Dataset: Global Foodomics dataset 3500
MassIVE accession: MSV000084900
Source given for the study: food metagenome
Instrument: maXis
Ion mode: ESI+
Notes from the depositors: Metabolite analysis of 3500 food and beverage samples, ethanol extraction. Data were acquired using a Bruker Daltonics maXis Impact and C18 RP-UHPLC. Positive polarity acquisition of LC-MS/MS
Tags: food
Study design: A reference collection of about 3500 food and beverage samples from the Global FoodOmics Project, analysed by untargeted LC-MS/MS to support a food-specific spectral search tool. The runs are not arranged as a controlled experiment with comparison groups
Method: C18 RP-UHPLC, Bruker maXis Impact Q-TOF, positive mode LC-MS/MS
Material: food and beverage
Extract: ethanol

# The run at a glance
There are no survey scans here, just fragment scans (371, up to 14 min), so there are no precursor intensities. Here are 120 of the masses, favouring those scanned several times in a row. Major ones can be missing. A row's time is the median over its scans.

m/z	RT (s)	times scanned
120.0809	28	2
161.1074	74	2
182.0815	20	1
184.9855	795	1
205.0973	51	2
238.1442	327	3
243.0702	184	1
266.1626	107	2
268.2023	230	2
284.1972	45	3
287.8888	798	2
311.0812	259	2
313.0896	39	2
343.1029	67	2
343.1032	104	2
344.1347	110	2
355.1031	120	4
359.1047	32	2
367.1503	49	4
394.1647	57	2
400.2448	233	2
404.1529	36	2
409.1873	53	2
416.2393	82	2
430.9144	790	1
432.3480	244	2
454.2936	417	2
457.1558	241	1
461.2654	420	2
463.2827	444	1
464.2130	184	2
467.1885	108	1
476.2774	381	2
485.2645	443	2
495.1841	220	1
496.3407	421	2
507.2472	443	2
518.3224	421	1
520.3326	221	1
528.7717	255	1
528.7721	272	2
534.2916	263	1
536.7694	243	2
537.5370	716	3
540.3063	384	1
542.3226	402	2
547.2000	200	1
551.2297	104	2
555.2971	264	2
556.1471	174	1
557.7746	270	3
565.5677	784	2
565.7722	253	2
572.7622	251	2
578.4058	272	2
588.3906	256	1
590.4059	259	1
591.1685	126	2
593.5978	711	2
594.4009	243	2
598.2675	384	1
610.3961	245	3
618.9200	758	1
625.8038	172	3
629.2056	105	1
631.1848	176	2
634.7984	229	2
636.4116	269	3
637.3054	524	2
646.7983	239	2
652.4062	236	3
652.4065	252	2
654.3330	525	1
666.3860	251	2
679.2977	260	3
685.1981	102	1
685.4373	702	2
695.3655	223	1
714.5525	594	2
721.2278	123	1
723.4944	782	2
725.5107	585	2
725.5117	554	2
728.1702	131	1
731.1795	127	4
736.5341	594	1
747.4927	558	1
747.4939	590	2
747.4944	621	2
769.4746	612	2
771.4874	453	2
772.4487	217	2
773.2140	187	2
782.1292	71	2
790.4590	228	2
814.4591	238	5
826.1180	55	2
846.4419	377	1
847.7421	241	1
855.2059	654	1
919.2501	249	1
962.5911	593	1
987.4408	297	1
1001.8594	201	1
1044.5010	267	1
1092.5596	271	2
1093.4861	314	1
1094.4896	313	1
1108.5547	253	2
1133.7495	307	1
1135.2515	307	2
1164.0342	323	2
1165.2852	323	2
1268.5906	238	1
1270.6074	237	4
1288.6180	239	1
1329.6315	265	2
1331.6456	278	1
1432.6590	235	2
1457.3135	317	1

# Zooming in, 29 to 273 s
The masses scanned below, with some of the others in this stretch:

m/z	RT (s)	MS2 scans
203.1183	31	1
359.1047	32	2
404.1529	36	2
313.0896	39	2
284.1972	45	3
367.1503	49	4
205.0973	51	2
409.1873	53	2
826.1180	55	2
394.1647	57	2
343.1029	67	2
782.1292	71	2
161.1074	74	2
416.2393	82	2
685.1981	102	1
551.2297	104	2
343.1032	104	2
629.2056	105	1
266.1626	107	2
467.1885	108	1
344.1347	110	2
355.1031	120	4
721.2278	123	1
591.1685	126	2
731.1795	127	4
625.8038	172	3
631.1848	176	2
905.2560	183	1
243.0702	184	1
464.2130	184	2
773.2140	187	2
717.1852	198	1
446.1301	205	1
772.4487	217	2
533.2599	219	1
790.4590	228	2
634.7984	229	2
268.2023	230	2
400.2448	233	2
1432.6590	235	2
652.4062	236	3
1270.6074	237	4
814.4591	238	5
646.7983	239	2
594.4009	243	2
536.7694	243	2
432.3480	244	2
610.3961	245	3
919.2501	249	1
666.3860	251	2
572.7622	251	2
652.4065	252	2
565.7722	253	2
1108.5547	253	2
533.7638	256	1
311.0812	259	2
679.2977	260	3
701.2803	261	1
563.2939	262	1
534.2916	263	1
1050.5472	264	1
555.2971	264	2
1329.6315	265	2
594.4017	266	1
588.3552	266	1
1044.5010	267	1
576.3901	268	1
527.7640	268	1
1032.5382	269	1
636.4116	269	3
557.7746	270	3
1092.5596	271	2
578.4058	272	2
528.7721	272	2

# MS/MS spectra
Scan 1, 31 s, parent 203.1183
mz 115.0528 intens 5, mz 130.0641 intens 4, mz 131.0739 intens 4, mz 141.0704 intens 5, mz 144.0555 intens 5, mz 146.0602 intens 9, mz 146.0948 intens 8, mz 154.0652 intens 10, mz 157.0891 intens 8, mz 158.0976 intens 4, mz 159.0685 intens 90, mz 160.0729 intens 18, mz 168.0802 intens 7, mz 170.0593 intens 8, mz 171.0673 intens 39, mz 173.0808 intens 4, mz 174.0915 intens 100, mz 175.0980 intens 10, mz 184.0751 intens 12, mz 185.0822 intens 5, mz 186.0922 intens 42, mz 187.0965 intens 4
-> C12H15N2O+; most likely C12H14N2O as [M+H]+. No structure assigned. Estimated probability 0.99.
Peak formulas, by exact mass:
  141.0704: C11H9+ loss of CH6N2O
  146.0602: C9H8NO+ loss of C3H7N
  154.0652: C11H8N+
  159.0685: C10H9NO+•
  168.0802: C12H10N+ loss of H2O + NH3
  171.0673: C11H9NO+•
  174.0915: C11H12NO+ loss of CH3N
  186.0922: C12H12NO+ loss of NH3
Chance of each structure for C12H14N2O [M+H]+:
  1-methyl-2,3,4,9-tetrahydro-1H-pyrido[3,4-b]indol-6-ol, CC1NCCc2c1[nH]c1ccc(O)cc21 0.24
  Tetrahydroharmol, CC1NCCc2c1[nH]c1cc(O)ccc21 0.13
  1,2,3,4,5,6-hexahydroazepino[4,5-b]indol-10-ol, Oc1cccc2[nH]c3c(c12)CCNCC3 0.03
  not listed 0.60

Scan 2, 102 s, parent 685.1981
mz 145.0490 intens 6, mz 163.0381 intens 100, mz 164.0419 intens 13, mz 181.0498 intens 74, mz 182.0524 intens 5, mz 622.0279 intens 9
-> [2M+H]+ of C15H18O9; a weak lead is Caffeic acid hexoside, O=C(C=Cc1ccc(O)c(O)c1)OC1OC(CO)C(O)C(O)C1O or something close to it. Estimated probability 0.53. Likely class: Cinnamic acids and derivatives. This ion alone may not settle the call.
Peak formulas, by exact mass:
  145.0490: C6H9O4+
  163.0381: C9H7O3+
  181.0498: C9H9O4+

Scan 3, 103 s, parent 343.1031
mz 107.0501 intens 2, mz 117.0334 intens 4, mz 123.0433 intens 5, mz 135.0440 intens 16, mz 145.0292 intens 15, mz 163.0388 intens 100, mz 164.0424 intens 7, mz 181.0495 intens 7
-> Elutes with scan 2, and together they fit one molecule, C15H18O9, as [2M+H]+ there and [M+H]+ here. [M+H]+ of C15H18O9; a weak lead is Caffeic acid hexoside, O=C(C=Cc1ccc(O)c(O)c1)OC1OC(CO)C(O)C(O)C1O or something close to it. Estimated probability 0.60. Likely class: Cinnamic acids and derivatives.
Peak formulas, by exact mass:
  117.0334: C8H5O+
  123.0433: C7H7O2+
  135.0440: C8H7O2+
  145.0292: C9H5O2+ loss of C6H14O7
  163.0388: C9H7O3+ loss of C6H12O6
  181.0495: C9H9O4+ loss of C6H10O5

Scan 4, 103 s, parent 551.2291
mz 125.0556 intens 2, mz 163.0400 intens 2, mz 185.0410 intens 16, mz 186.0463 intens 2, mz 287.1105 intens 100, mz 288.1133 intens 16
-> Best ion formula, uncertain: C22H40NaO14+. Estimated probability 0.70.
Peak formulas, by exact mass:
  287.1105: C11H20NaO7+

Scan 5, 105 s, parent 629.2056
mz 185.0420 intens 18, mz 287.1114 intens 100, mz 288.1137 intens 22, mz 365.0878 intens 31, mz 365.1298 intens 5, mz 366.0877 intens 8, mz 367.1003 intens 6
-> C26H38NaO16+; most likely C26H38O16 as [M+Na]+. No structure assigned. Estimated probability 0.96.
Peak formulas, by exact mass:
  185.0420: C6H10NaO5+
  287.1114: C11H20NaO7+
  365.0878: C17H17O9+
  365.1298: C11H25O13+
  367.1003: C15H20NaO9+

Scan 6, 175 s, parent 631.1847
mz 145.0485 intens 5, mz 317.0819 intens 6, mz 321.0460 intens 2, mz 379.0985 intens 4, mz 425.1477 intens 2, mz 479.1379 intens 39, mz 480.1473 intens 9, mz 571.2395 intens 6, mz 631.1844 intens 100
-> The ion is C25H36NaO17+. Estimated probability 0.94.
Peak formulas, by exact mass:
  317.0819: C20H13O4+
  321.0460: C11H13O11+
  479.1379: C17H28NaO14+ loss of C8H8O3
  480.1473: C19H28O14+•
  631.1844: C25H36NaO17+ precursor

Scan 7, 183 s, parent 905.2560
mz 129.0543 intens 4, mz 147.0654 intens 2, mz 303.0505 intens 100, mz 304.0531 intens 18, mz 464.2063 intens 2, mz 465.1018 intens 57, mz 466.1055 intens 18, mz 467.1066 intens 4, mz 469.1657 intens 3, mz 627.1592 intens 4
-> C38H49O25+; most likely C38H48O25 as [M+H]+. No structure assigned. Estimated probability 0.97. Likely class: Flavonoids.
Peak formulas, by exact mass:
  303.0505: C15H11O7+
  465.1018: C21H21O12+

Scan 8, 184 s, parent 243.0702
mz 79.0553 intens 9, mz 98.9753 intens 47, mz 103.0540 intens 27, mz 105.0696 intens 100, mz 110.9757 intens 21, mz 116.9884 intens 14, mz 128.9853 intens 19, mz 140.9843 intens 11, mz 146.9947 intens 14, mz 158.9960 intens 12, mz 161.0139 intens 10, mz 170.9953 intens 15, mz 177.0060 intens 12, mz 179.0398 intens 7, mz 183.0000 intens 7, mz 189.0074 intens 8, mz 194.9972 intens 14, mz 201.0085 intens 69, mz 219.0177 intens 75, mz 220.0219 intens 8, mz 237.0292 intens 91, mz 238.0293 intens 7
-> Small ions: 105.0696 C8H9+, 103.0540 C8H7+. No formula scored well. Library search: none.

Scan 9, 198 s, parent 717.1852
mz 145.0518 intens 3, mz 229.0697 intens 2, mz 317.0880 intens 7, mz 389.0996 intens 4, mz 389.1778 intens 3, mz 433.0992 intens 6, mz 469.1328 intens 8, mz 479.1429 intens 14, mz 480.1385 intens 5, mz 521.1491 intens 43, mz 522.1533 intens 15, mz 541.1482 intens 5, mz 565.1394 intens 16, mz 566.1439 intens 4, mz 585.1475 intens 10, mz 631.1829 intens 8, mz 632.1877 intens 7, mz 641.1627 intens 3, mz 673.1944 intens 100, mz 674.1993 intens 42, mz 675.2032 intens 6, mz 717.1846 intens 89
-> C28H38NaO20+; most likely C28H38O20 as [M+Na]+. No structure assigned. Estimated probability 0.98.
Peak formulas, by exact mass:
  317.0880: C13H17O9+
  433.0992: C17H21O13+
  585.1475: C25H29O16+
  631.1829: C25H36NaO17+ loss of C3H2O3
  673.1944: C27H38NaO18+ loss of CO2
  717.1846: C28H38NaO20+ precursor

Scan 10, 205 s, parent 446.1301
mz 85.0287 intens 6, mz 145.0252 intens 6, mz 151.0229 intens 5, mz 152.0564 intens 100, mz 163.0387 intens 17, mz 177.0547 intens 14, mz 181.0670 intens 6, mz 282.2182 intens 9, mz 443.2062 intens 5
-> C19H20N5O8+; most likely C19H19N5O8 as [M+H]+. No structure assigned. Estimated probability 0.95.
Peak formulas, by exact mass:
  85.0287: C4H5O2+
  145.0252: C4H5N2O4+
  151.0229: C4H7O6+
  163.0387: C9H7O3+
  177.0547: C10H9O3+
Chance of each structure for C19H19N5O8 [M+H]+:
  O=C(C=Cc1ccc(O)c(O)c1)Nc1nc2c(ncn2C2OC(CO)C(O)C2O)c(=O)[nH]1 (in silico) 0.21
  not listed 0.79

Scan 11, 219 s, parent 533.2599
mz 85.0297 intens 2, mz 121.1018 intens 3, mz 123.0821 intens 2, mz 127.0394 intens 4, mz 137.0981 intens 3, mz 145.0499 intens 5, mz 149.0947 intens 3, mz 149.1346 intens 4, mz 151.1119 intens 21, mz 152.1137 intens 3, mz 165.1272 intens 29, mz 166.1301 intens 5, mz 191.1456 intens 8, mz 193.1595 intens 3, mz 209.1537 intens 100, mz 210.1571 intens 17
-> The ion is C25H41O12+. Estimated probability 0.99. Likely class: Fatty Acyls.
Peak formulas, by exact mass:
  127.0394: C6H7O3+
  145.0499: C6H9O4+
  151.1119: C10H15O+
  165.1272: C11H17O+
  209.1537: C13H21O2+

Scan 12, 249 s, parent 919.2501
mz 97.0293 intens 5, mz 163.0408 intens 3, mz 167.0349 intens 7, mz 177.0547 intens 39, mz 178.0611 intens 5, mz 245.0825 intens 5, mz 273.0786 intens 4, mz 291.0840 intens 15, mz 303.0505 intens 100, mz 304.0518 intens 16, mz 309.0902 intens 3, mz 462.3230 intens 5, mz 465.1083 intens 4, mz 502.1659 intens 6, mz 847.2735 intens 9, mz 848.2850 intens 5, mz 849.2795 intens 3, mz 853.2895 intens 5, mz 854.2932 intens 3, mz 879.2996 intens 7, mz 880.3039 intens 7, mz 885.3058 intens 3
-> No formula scored well. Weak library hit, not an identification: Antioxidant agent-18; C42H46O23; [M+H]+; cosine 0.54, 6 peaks.

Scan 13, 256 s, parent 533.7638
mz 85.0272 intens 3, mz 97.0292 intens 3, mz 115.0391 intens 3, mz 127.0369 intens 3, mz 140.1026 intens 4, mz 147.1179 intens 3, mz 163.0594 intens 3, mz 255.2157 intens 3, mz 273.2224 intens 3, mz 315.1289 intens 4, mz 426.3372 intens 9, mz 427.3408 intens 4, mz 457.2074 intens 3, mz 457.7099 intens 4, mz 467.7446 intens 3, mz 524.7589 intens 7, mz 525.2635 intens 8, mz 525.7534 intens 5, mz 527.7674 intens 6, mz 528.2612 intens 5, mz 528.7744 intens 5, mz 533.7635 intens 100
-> Small ions: 115.0391 C5H7O3+. No formula scored well. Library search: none.

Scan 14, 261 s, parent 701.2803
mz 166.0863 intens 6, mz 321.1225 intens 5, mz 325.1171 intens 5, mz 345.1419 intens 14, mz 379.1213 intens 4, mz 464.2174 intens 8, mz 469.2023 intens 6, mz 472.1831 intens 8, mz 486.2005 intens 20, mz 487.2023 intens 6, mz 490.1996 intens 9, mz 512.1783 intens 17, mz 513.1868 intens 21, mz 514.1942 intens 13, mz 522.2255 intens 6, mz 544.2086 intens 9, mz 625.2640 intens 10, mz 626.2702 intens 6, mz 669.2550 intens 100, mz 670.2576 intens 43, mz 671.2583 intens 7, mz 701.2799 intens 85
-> [M+Na]+ of C35H42N4O10, probably Hv-NCC-1, COC(=O)C1C(=O)c2c([nH]c(Cc3[nH]c(C=O)c(C)c3CCO)c2C)C1c1[nH]c(CC2NC(=O)C(C(O)CO)=C2C)c(C)c1CCC(=O)O. Estimated probability 0.71. Likely class: Tetrapyrroles and derivatives.
Peak formulas, by exact mass:
  166.0863: C9H12NO2+ from *Cc1[nH]c(C=O)c(C)c1CCO
  321.1225: C19H17N2O3+
  325.1171: C16H18N2NaO4+
  469.2023: C30H29O5+
  472.1831: C25H27N3NaO5+
  486.2005: C26H29N3NaO5+
  490.1996: C30H29NNaO4+
  512.1783: C27H27N3NaO6+ loss of C8H15NO4
  514.1942: C27H29N3NaO6+ loss of C8H13NO4
  669.2550: C34H38N4NaO9+ loss of CH4O
  701.2799: C35H42N4NaO10+ precursor
Chance of each structure for C35H42N4O10 [M+Na]+:
  Hv-NCC-1, COC(=O)C1C(=O)c2c([nH]c(Cc3[nH]c(C=O)c(C)c3CCO)c2C)C1c1[nH]c(CC2NC(=O)C(C(O)CO)=C2C)c(C)c1CCC(=O)O 0.71
  not listed 0.29

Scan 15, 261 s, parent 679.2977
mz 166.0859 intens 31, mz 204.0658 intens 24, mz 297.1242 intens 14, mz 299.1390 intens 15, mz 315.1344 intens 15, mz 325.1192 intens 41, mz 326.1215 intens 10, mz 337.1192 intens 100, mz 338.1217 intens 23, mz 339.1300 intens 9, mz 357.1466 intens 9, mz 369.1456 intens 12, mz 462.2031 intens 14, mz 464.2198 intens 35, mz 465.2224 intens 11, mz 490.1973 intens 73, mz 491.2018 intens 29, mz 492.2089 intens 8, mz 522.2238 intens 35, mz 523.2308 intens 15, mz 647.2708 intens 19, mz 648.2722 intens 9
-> Comes out with scan 14, and the two masses fit one molecule, C35H42N4O10, as [M+Na]+ there and [M+H]+ here. [M+H]+ of C35H42N4O10; best candidate, uncertain: Hv-NCC-1, COC(=O)C1C(=O)c2c([nH]c(Cc3[nH]c(C=O)c(C)c3CCO)c2C)C1c1[nH]c(CC2NC(=O)C(C(O)CO)=C2C)c(C)c1CCC(=O)O. Estimated probability 0.69. Likely class: Tetrapyrroles and derivatives.
Peak formulas, by exact mass:
  166.0859: C9H12NO2+
  204.0658: C11H10NO3+
  297.1242: C17H17N2O3+
  299.1390: C17H19N2O3+
  315.1344: C17H19N2O4+
  325.1192: C18H17N2O4+
  337.1192: C19H17N2O4+
  369.1456: C20H21N2O5+
  462.2031: C26H28N3O5+
  490.1973: C27H28N3O6+ loss of C8H15NO4
  522.2238: C28H32N3O7+ loss of C7H11NO3
  523.2308: C25H35N2O10+ loss of C10H8N2
  647.2708: C34H39N4O9+ loss of CH4O
Chance of each structure for C35H42N4O10 [M+H]+:
  Hv-NCC-1, COC(=O)C1C(=O)c2c([nH]c(Cc3[nH]c(C=O)c(C)c3CCO)c2C)C1c1[nH]c(CC2NC(=O)C(C(O)CO)=C2C)c(C)c1CCC(=O)O 0.69
  not listed 0.31

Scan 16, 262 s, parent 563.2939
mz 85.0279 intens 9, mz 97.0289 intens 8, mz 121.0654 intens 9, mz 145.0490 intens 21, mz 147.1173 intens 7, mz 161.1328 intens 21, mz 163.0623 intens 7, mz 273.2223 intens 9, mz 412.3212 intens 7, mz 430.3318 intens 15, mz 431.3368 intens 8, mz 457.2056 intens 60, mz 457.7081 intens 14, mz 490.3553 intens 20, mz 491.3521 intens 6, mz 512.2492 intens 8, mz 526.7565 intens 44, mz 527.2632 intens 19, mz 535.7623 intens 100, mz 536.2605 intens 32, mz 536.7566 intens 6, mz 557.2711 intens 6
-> Small ions: 161.1328 C12H17+, 147.1173 C11H15+, 121.0654 C8H9O+, 97.0289 C5H5O2+, 85.0279 C4H5O2+. No formula scored well. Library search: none.

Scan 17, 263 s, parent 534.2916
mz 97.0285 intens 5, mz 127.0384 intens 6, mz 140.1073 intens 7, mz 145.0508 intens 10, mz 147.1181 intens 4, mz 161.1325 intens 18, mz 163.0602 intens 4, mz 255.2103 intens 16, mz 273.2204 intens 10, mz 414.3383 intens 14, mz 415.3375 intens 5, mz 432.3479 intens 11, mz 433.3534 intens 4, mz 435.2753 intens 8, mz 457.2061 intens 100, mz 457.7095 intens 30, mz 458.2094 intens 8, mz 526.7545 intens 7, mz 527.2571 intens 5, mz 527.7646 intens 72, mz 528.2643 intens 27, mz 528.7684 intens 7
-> Best ion formula, uncertain: C25H44NO11+. This ion alone may not settle the call. Much of the strong signal is not assigned to this ion.

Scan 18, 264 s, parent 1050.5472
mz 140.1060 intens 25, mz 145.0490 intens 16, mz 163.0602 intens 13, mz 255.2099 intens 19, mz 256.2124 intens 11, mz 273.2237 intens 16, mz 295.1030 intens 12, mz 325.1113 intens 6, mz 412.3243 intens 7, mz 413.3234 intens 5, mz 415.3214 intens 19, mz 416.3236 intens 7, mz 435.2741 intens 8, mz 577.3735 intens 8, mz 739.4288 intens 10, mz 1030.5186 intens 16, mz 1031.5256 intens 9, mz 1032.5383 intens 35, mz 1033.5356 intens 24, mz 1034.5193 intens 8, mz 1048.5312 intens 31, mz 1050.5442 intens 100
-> Best ion formula, uncertain: C50H84NO22+.

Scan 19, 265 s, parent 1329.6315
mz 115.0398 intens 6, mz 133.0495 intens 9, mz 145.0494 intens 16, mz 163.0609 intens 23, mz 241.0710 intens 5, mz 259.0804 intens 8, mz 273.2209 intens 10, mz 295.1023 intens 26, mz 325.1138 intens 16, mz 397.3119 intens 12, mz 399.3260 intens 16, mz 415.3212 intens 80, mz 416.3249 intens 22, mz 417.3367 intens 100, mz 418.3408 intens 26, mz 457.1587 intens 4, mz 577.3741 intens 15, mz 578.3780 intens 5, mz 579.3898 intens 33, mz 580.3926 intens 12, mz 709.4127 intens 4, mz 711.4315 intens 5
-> Best ion formula, uncertain: C61H101O31+. Estimated probability 0.53.
Peak formulas, by exact mass:
  115.0398: C5H7O3+
  133.0495: C5H9O4+
  145.0494: C6H9O4+
  163.0609: C6H11O5+
  241.0710: C11H13O6+
  259.0804: C11H15O7+
  273.2209: C19H29O+
  295.1023: C11H19O9+
  325.1138: C12H21O10+
  397.3119: C27H41O2+
  399.3260: C27H43O2+
  415.3212: C27H43O3+
  417.3367: C27H45O3+
  457.1587: C35H21O+

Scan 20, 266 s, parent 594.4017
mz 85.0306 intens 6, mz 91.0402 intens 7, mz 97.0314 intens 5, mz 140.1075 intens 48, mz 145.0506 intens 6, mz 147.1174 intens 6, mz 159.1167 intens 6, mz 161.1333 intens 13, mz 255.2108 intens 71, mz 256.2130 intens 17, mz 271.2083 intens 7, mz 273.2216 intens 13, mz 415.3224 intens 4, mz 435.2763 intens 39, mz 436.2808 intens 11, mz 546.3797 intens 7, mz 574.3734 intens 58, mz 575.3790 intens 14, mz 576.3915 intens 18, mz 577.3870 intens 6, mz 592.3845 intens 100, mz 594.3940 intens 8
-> Best ion formula, uncertain: C33H56NO8+.

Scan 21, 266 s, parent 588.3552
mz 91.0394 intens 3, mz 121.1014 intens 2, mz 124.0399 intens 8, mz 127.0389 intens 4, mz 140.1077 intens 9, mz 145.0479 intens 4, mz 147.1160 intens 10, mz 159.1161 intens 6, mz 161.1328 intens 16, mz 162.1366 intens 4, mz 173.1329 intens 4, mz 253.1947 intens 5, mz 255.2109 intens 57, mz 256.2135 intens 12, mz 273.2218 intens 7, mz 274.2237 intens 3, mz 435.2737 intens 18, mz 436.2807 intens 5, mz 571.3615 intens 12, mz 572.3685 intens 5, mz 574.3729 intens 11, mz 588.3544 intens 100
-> Small ions: 173.1329 C13H17+, 161.1328 C12H17+, 140.1077 C8H14NO+, 127.0389 C6H7O3+, 124.0399 C6H6NO2+, 91.0394 C3H7O3+. No formula scored well. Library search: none.

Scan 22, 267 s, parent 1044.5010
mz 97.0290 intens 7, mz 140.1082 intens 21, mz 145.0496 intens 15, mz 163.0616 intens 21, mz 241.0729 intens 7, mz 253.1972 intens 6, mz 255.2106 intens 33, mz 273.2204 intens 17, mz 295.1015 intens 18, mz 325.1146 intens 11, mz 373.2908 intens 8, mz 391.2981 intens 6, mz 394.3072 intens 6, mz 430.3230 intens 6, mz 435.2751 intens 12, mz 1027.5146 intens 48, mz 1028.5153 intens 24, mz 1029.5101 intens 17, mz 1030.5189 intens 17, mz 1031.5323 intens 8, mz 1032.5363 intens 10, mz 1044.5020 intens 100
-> Small ions: 145.0496 C6H9O4+, 97.0290 C5H5O2+. No formula scored well. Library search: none.

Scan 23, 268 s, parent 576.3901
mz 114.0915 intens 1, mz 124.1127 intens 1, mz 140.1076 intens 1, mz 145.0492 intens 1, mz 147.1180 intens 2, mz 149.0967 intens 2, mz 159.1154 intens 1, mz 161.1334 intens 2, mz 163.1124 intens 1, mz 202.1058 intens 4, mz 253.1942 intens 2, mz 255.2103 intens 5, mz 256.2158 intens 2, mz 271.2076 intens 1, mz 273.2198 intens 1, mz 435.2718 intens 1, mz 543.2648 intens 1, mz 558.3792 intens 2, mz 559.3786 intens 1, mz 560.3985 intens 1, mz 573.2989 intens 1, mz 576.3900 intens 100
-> Best ion formula, uncertain: C33H54NO7+.

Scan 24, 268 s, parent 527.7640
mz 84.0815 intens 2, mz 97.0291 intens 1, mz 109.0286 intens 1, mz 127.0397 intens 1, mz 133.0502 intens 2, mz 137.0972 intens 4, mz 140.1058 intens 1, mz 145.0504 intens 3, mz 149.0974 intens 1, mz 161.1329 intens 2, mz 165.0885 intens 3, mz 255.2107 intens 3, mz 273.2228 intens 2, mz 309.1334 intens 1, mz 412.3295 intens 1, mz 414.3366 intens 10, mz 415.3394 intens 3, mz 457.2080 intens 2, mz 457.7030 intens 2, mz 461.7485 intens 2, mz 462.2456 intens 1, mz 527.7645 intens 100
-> Small ions: 161.1329 C12H17+, 127.0397 C6H7O3+, 109.0286 C6H5O2+, 97.0291 C5H5O2+. No formula scored well. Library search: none.

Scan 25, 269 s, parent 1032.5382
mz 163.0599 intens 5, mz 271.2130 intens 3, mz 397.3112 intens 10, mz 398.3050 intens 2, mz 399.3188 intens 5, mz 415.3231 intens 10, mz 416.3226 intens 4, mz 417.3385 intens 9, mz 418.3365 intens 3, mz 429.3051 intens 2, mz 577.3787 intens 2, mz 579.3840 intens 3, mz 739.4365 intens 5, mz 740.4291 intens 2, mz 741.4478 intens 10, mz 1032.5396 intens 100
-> Best ion formula, uncertain: C50H82NO21+. Estimated probability 0.64.
Peak formulas, by exact mass:
  163.0599: C6H11O5+
  397.3112: C27H41O2+
  398.3050: C26H40NO2+
  415.3231: C30H41N+•
  417.3385: C30H43N+•
  577.3787: C36H51NO5+•
  739.4365: C35H65NO15+•
  740.4291: C31H66NO18+
  741.4478: C42H63NO10+•
  1032.5396: C50H82NO21+ precursor

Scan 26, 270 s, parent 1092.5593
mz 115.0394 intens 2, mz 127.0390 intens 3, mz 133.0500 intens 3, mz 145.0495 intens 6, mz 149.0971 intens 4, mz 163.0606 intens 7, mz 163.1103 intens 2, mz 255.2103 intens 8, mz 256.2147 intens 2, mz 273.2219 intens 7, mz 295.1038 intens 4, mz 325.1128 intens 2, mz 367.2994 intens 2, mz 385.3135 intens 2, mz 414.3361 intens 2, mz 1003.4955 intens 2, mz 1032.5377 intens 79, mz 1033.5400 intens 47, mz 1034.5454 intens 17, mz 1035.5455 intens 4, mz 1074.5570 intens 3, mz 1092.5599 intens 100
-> Best ion formula, uncertain: C52H86NO23+. Estimated probability 0.53.
Peak formulas, by exact mass:
  145.0495: C6H9O4+
  149.0971: C10H13O+
  163.0606: C6H11O5+
  255.2103: C19H27+
  273.2219: C19H29O+
  1032.5377: C50H82NO21+ loss of C2H4O2
  1092.5599: C52H86NO23+ precursor
Chance of each structure for C52H85NO23 [M+H]+:
  CC(=O)OC1CC(C)CNC12OC1CC3C4CCC5CC(OC6OC(CO)C(OC7OC(CO)C(O)C(OC8OCC(O)C(O)C8O)C7OC7OC(CO)C(O)C(O)C7O)C(O)C6O)CCC5(C)C4CCC3(C)C1C2C 0.40
  not listed 0.60

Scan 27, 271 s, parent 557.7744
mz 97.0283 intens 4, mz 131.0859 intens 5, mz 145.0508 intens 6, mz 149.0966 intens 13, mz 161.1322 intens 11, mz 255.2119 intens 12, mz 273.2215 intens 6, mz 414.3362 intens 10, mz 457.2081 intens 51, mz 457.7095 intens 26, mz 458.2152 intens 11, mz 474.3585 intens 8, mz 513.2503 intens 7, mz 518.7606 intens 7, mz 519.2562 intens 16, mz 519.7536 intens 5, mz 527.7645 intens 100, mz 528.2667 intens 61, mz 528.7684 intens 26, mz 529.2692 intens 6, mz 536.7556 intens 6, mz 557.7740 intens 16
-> Mass differences fit CH2O to 527.7645. Small ions: 161.1322 C12H17+, 149.0966 C10H13O+, 145.0508 C7H5N4+. No formula scored well. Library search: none.

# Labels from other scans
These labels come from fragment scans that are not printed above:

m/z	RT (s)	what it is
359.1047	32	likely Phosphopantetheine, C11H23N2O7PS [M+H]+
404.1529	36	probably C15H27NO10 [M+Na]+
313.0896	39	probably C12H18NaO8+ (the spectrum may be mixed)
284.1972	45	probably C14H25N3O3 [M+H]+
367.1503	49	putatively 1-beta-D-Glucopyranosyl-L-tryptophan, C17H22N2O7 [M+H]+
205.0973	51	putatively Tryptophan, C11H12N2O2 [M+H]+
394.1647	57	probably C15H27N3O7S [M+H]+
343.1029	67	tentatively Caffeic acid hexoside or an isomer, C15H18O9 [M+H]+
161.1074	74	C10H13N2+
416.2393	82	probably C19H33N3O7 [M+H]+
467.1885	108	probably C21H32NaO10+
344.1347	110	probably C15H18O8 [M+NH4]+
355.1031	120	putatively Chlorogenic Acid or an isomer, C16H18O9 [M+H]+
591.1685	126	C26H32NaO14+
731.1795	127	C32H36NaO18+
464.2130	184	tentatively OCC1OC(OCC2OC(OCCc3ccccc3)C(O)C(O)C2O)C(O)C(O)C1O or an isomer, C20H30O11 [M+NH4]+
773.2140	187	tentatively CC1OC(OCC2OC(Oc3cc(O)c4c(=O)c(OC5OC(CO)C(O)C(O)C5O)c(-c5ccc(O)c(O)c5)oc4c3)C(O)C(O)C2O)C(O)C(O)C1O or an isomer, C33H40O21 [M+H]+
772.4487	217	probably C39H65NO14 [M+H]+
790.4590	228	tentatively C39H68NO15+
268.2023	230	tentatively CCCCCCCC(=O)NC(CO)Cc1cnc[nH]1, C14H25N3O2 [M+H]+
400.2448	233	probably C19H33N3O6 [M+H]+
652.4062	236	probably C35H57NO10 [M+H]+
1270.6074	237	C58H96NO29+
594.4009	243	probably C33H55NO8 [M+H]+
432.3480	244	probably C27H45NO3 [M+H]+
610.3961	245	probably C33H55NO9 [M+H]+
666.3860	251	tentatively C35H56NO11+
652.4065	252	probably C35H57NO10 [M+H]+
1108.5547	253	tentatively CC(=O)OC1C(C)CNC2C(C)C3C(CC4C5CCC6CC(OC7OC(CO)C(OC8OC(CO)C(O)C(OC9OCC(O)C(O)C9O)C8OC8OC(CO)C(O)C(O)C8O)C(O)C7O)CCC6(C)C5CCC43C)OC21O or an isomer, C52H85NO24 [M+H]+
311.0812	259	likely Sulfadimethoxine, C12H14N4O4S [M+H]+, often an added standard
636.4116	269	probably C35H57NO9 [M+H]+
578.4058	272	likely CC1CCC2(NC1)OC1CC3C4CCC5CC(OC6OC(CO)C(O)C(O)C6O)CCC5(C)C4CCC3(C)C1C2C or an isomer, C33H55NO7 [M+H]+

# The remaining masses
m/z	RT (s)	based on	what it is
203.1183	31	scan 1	probably C12H14N2O [M+H]+
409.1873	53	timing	probably [2M+H]+ of the molecule that gives 205.0973 (putatively Tryptophan)
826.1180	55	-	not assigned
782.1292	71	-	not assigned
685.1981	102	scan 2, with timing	probably [2M+H]+ of the molecule that gives 343.1032 (tentatively Caffeic acid hexoside or an isomer)
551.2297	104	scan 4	tentatively C22H40NaO14+
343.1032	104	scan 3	tentatively Caffeic acid hexoside or an isomer, C15H18O9 [M+H]+
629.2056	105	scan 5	probably C26H38O16 [M+Na]+
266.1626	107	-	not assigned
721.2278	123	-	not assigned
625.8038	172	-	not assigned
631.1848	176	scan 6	C25H36NaO17+
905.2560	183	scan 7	probably C38H48O25 [M+H]+
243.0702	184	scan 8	not assigned
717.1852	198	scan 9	probably C28H38O20 [M+Na]+
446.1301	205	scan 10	probably C19H19N5O8 [M+H]+
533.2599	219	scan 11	C25H41O12+
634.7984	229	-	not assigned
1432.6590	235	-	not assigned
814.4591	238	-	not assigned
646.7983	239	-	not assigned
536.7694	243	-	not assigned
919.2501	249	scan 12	not assigned
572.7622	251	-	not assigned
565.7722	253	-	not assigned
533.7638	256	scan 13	not assigned
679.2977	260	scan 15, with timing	probably [M+H]+ of the molecule that gives 701.2803 (likely Hv-NCC-1)
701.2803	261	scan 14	likely Hv-NCC-1, C35H42N4O10 [M+Na]+
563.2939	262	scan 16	not assigned
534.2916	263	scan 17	tentatively C25H44NO11+ (the spectrum may be mixed)
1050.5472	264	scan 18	tentatively C50H84NO22+
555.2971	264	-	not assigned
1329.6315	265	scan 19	tentatively C61H101O31+
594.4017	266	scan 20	tentatively C33H56NO8+
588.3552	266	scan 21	not assigned
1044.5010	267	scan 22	not assigned
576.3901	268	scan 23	tentatively C33H54NO7+
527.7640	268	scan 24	not assigned
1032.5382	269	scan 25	tentatively C50H82NO21+
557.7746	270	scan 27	not assigned
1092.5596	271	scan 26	tentatively C52H86NO23+
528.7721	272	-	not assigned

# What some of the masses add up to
- At 51 s, 2 masses probably come from one molecule, putatively Tryptophan (C11H12N2O2): 205.0973 [M+H]+ and 409.1873 [2M+H]+.
- At 104 s, 2 masses probably come from one molecule, tentatively Caffeic acid hexoside or an isomer (C15H18O9): 343.1032 [M+H]+ and 685.1981 [2M+H]+.
- At 261 s, 2 masses probably come from one molecule, likely Hv-NCC-1 (C35H42N4O10): 701.2803 [M+Na]+ and 679.2977 [M+H]+.